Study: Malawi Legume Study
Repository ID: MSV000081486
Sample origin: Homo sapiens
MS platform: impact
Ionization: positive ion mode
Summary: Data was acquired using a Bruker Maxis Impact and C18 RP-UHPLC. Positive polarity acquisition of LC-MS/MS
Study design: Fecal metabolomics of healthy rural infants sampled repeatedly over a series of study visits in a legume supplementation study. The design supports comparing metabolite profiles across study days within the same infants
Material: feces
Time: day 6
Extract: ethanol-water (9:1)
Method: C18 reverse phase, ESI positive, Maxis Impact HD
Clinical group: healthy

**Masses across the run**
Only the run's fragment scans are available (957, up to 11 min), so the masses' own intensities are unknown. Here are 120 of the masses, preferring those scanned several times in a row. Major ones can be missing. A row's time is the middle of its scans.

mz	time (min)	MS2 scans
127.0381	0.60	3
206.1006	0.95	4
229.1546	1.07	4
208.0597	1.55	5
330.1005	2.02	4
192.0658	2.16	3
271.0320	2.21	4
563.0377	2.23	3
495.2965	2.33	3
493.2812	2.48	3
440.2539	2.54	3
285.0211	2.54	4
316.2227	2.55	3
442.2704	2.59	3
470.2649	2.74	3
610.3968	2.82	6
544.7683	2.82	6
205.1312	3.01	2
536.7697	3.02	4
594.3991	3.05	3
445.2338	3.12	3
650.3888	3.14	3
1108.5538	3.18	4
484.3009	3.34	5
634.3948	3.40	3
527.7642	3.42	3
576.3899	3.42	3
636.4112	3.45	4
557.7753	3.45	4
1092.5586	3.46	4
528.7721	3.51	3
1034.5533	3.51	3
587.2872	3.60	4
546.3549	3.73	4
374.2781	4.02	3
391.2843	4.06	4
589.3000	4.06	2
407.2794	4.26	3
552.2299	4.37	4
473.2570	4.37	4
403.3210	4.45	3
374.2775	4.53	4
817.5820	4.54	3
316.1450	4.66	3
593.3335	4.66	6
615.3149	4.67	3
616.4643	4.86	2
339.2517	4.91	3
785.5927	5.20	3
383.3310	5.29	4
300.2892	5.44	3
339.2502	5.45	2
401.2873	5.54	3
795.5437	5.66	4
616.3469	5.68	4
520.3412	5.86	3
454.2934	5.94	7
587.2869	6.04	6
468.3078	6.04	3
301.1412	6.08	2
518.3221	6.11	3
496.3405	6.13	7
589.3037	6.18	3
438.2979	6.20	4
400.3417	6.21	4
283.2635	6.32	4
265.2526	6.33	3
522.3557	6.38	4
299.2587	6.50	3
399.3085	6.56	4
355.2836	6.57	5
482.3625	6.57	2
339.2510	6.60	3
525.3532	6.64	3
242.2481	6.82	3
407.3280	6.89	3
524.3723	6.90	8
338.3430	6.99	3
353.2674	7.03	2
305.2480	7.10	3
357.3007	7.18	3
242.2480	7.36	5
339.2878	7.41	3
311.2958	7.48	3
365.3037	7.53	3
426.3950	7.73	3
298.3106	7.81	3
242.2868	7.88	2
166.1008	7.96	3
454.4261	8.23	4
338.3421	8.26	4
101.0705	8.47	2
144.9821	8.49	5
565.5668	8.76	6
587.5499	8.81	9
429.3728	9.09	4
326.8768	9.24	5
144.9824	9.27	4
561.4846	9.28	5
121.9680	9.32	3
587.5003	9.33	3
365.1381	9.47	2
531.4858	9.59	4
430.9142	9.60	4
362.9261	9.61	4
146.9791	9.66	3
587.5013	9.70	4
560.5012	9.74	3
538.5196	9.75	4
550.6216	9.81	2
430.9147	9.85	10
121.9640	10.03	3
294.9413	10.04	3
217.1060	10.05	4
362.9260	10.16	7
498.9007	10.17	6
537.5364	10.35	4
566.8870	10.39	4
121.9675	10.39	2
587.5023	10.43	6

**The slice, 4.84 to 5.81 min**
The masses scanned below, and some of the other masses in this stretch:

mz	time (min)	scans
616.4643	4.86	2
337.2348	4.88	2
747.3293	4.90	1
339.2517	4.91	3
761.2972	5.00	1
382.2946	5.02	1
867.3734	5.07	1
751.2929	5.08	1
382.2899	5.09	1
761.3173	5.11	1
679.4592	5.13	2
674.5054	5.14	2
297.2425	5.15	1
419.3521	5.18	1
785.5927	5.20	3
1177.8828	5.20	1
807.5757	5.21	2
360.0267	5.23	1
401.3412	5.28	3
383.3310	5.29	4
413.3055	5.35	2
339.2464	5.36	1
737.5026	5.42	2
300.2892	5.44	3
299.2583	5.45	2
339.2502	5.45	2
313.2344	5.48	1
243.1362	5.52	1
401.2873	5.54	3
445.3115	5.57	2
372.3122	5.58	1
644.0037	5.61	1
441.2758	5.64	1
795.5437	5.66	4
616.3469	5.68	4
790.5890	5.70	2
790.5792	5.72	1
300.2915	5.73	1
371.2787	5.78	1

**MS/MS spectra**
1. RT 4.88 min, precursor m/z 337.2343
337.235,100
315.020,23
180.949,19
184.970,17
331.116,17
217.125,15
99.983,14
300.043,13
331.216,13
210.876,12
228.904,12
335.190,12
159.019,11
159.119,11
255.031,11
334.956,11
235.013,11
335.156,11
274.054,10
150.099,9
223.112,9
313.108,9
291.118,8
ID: Ion formula probably C18H34NaO4+. Another ion of the same compound would help confirm this.

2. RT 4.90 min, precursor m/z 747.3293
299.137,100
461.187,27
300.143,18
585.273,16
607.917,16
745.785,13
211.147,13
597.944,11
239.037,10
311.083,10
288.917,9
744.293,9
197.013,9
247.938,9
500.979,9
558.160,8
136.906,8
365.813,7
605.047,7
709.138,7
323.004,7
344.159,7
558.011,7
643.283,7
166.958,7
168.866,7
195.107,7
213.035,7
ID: Ion formula probably C39H47N4O11+. This scan alone may not settle the call.
Peaks:
m/z 211.147 C16H19+
m/z 344.159 C18H22N3O4+
m/z 643.283 C33H43N2O11+ (loss of C6H4N2)
Structure candidates for C39H46N4O11 [M+H]+, most likely first:
25% C=CC1=C(C)C(=Cc2[nH]c(Cc3[nH]c(C=C4NC(=O)C(C)=C4C=C)c(C)c3CCC(=O)OCC3OC(O)C(O)C(O)C3O)c(CCC(=O)O)c2C)NC1=O
5% C=CC1=C(C)C(=Cc2[nH]c(Cc3[nH]c(C=C4NC(=O)C(C)=C4C=C)c(C)c3CCC(=O)O)c(CCC(=O)OC3OC(CO)C(O)C(O)C3O)c2C)NC1=O
70% not listed

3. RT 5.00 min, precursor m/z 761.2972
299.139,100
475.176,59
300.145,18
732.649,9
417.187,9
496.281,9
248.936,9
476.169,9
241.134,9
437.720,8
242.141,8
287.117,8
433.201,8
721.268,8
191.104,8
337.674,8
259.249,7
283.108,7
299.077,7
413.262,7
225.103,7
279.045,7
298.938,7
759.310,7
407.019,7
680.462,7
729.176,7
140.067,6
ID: Ion formula probably C39H45N4O12+. This scan alone may not settle the call.
Peaks:
m/z 191.104 C7H15N2O4+
m/z 225.103 C14H13N2O+
m/z 241.134 C15H17N2O+
m/z 259.249 C13H31N4O+
m/z 283.108 C16H15N2O3+
m/z 287.117 C19H15N2O+
m/z 299.139 C17H19N2O3+
m/z 721.268 C36H41N4O12+ (loss of C3H4)
Structure candidates for C39H44N4O12 [M+H]+, most likely first:
15% Bilirubin glucuronide, C=CC1=C(C)C(=Cc2[nH]c(Cc3[nH]c(C=C4NC(=O)C(C)=C4C=C)c(C)c3CCC(=O)O)c(CCC(=O)OC3OC(C(=O)O)C(O)C(O)C3O)c2C)NC1=O
9% mono(glucosyluronic acid)bilirubin, C=CC1=C(C)C(=Cc2[nH]c(Cc3[nH]c(C=C4NC(=O)C(C)=C4C=C)c(C)c3CCC(=O)OC3OC(C(=O)O)C(O)C(O)C3O)c(CCC(=O)O)c2C)NC1=O
4% C=CC1=C(C)C(=Cc2[nH]c(Cc3[nH]c(C=C4NC(=O)C(C)=C4C=C)c(C)c3CCC(=O)O)c(CCC(=O)OC3C(O)OC(C(=O)O)C(O)C3O)c2C)NC1=O
72% not listed

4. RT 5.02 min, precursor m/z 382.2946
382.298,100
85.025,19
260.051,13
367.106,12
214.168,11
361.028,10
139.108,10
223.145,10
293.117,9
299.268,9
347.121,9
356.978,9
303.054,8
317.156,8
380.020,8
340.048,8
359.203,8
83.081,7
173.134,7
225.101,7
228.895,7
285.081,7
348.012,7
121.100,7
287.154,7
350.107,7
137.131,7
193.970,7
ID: Ion formula probably C22H40NO4+. This scan alone may not settle the call.

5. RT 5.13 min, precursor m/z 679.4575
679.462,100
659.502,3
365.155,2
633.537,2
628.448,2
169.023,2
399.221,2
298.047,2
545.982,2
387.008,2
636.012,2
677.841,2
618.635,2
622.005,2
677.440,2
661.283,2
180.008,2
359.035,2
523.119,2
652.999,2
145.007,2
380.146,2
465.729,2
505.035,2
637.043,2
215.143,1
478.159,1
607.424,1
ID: Ion formula probably C33H68NaO12+. Another ion of the same compound would help confirm this.

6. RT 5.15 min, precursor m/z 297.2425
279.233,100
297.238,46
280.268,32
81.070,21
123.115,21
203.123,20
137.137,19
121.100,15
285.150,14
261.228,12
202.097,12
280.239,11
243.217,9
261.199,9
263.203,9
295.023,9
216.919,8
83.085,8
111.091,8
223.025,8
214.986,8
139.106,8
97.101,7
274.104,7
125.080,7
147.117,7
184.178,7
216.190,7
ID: Tentatively the lipid FA 18:2;O (C18H32O3, [M+H]+).

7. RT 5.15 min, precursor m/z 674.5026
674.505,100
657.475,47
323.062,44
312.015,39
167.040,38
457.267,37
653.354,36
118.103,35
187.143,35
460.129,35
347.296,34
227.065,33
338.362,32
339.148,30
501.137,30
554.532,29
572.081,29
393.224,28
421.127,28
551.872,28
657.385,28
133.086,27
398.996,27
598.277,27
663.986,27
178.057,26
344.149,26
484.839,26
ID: Ion formula probably C33H72NO12+. This scan alone may not settle the call. Some main peaks are unassigned, so the spectrum may be mixed.

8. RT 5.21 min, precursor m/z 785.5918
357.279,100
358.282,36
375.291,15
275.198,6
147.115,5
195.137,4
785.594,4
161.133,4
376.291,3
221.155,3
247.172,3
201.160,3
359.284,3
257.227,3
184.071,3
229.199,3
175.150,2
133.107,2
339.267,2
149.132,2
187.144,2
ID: Ion formula C48H81O8+; adduct and structure open. This scan alone may not settle the call.
Peaks:
m/z 195.137 C12H19O2+
m/z 357.279 C24H37O2+
m/z 375.291 C24H39O3+
m/z 785.594 C48H81O8+ (precursor)

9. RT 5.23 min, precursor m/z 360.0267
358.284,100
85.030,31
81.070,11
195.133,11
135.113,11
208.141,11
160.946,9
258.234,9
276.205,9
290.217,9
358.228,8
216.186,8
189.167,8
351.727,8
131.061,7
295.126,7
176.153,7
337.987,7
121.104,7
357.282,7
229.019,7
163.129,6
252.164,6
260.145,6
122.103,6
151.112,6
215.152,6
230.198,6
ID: Fragments with one fitting formula: 85.030 C4H5O2+, 81.070 C6H9+.

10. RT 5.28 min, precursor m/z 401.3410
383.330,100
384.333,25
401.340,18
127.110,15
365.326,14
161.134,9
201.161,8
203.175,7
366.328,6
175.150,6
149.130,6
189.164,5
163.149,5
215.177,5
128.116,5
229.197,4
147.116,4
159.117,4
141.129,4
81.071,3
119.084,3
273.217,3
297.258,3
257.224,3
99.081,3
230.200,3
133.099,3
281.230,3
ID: [M+H]+ of C27H44O2; a weak lead is 24-oxocholesterol (LMST01010133), CC(C)C(=O)CCC(C)C1CCC2C3CC=C4CC(O)CCC4(C)C3CCC12C or something close to it. Class: Steroids and steroid derivatives.
Peaks:
m/z 147.116 C11H15+
m/z 161.134 C12H17+
m/z 163.149 C12H19+
m/z 189.164 C14H21+
m/z 229.197 C17H25+ (loss of C10H20O2)
m/z 383.330 C27H43O+ (loss of H2O)
m/z 401.340 C27H45O2+ (precursor)
Structure candidates for C27H44O2 [M+H]+, most likely first:
26% 24-oxocholesterol (LMST01010133), CC(C)C(=O)CCC(C)C1CCC2C3CC=C4CC(O)CCC4(C)C3CCC12C
74% not listed

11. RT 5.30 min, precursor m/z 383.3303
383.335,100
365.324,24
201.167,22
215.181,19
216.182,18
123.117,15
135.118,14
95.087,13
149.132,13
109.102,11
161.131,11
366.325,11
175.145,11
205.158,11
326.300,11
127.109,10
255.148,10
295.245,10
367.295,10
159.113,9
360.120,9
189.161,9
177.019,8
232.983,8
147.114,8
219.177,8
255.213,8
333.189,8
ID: Fragments with one fitting formula: 149.132 C11H17+, 123.117 C9H15+, 109.102 C8H13+.

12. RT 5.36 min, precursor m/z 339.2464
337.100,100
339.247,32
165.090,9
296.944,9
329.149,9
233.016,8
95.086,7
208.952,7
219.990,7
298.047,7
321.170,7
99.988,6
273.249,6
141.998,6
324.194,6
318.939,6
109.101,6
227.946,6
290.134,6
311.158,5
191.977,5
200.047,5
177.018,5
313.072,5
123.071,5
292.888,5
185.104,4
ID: Fragments with one fitting formula: 109.101 C8H13+, 95.086 C7H11+.

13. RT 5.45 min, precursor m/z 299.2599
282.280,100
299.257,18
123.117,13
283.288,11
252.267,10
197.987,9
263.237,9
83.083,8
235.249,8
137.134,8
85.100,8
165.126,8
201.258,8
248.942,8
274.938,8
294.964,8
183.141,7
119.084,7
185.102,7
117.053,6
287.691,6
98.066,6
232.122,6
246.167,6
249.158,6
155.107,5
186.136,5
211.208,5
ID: Ion formula probably C18H35O3+. Some main peaks are unassigned, so the spectrum may be mixed.

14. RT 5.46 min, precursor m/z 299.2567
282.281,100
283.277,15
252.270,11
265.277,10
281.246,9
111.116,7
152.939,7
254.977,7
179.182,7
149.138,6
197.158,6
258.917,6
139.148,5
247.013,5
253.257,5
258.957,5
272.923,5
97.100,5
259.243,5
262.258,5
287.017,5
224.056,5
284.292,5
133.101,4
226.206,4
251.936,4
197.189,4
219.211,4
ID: Ion formula C18H35O3+; adduct and structure open. This scan alone may not settle the call. Some main peaks are unassigned, so the spectrum may be mixed.

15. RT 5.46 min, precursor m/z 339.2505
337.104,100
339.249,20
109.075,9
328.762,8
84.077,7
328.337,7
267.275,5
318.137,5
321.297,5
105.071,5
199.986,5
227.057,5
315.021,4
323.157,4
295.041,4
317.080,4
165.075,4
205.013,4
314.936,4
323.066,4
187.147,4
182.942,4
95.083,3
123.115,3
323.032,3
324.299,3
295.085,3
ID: Ion formula probably C18H36NaO4+. This scan alone may not settle the call. Some main peaks are unassigned, so the spectrum may be mixed.

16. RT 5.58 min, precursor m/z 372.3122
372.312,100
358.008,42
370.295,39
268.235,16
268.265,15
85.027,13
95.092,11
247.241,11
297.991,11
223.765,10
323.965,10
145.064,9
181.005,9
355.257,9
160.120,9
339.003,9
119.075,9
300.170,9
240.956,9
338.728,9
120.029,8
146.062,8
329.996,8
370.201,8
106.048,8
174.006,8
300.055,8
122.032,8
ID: Ion formula C21H42NO4+; adduct and structure open. This scan alone may not settle the call.

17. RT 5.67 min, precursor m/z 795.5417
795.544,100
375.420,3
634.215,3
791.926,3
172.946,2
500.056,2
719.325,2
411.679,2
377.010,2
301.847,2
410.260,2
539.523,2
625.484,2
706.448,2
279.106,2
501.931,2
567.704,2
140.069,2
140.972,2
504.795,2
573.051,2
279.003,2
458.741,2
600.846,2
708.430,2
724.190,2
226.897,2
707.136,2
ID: Ion formula probably C39H80NaO14+. Another ion of the same compound would help confirm this.

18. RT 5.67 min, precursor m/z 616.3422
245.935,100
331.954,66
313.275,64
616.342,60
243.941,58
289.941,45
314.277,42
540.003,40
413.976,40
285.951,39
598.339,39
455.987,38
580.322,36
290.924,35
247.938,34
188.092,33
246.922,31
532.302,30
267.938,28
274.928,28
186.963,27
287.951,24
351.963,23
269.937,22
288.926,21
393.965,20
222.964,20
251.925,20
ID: Ion formula probably C27H55NO12P+. Some main peaks are unassigned, so the spectrum may be mixed.

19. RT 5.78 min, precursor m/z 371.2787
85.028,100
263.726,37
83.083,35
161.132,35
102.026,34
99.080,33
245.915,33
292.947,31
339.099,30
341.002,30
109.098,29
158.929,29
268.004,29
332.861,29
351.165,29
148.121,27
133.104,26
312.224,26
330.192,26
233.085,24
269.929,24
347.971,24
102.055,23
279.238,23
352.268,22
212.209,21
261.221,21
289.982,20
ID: Ion formula probably C21H39O5+. Some main peaks are unassigned, so the spectrum may be mixed.

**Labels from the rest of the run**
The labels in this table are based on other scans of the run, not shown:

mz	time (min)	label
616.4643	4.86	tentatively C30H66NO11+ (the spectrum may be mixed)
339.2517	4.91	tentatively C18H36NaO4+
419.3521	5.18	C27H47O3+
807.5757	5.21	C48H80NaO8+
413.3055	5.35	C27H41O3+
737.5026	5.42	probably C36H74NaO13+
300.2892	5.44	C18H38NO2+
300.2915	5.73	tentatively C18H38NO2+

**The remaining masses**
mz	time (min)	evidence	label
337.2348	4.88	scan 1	tentatively C18H34NaO4+
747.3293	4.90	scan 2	tentatively C39H47N4O11+
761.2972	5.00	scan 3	tentatively C39H45N4O12+
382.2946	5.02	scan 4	tentatively C22H40NO4+
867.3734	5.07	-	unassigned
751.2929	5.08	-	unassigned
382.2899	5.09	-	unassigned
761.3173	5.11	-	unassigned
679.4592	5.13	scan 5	tentatively C33H68NaO12+
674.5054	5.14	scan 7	tentatively C33H72NO12+ (the spectrum may be mixed)
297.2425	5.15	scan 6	tentatively FA 18:2;O, C18H32O3 [M+H]+
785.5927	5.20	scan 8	probably C48H81O8+
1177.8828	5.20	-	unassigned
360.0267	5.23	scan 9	unassigned
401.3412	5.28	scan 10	tentatively 24-oxocholesterol (LMST01010133) or an isomer, C27H44O2 [M+H]+
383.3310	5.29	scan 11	unassigned
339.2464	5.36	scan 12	unassigned
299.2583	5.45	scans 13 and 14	tentatively C18H35O3+ (the spectrum may be mixed)
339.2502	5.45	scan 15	tentatively C18H36NaO4+ (the spectrum may be mixed)
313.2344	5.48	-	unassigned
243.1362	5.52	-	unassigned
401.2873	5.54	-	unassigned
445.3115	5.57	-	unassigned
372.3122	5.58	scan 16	probably C21H42NO4+
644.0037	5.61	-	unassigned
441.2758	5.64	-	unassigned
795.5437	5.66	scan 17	tentatively C39H80NaO14+
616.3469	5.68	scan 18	tentatively C27H55NO12P+ (the spectrum may be mixed)
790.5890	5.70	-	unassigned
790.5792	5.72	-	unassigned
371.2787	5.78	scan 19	tentatively C21H39O5+ (the spectrum may be mixed)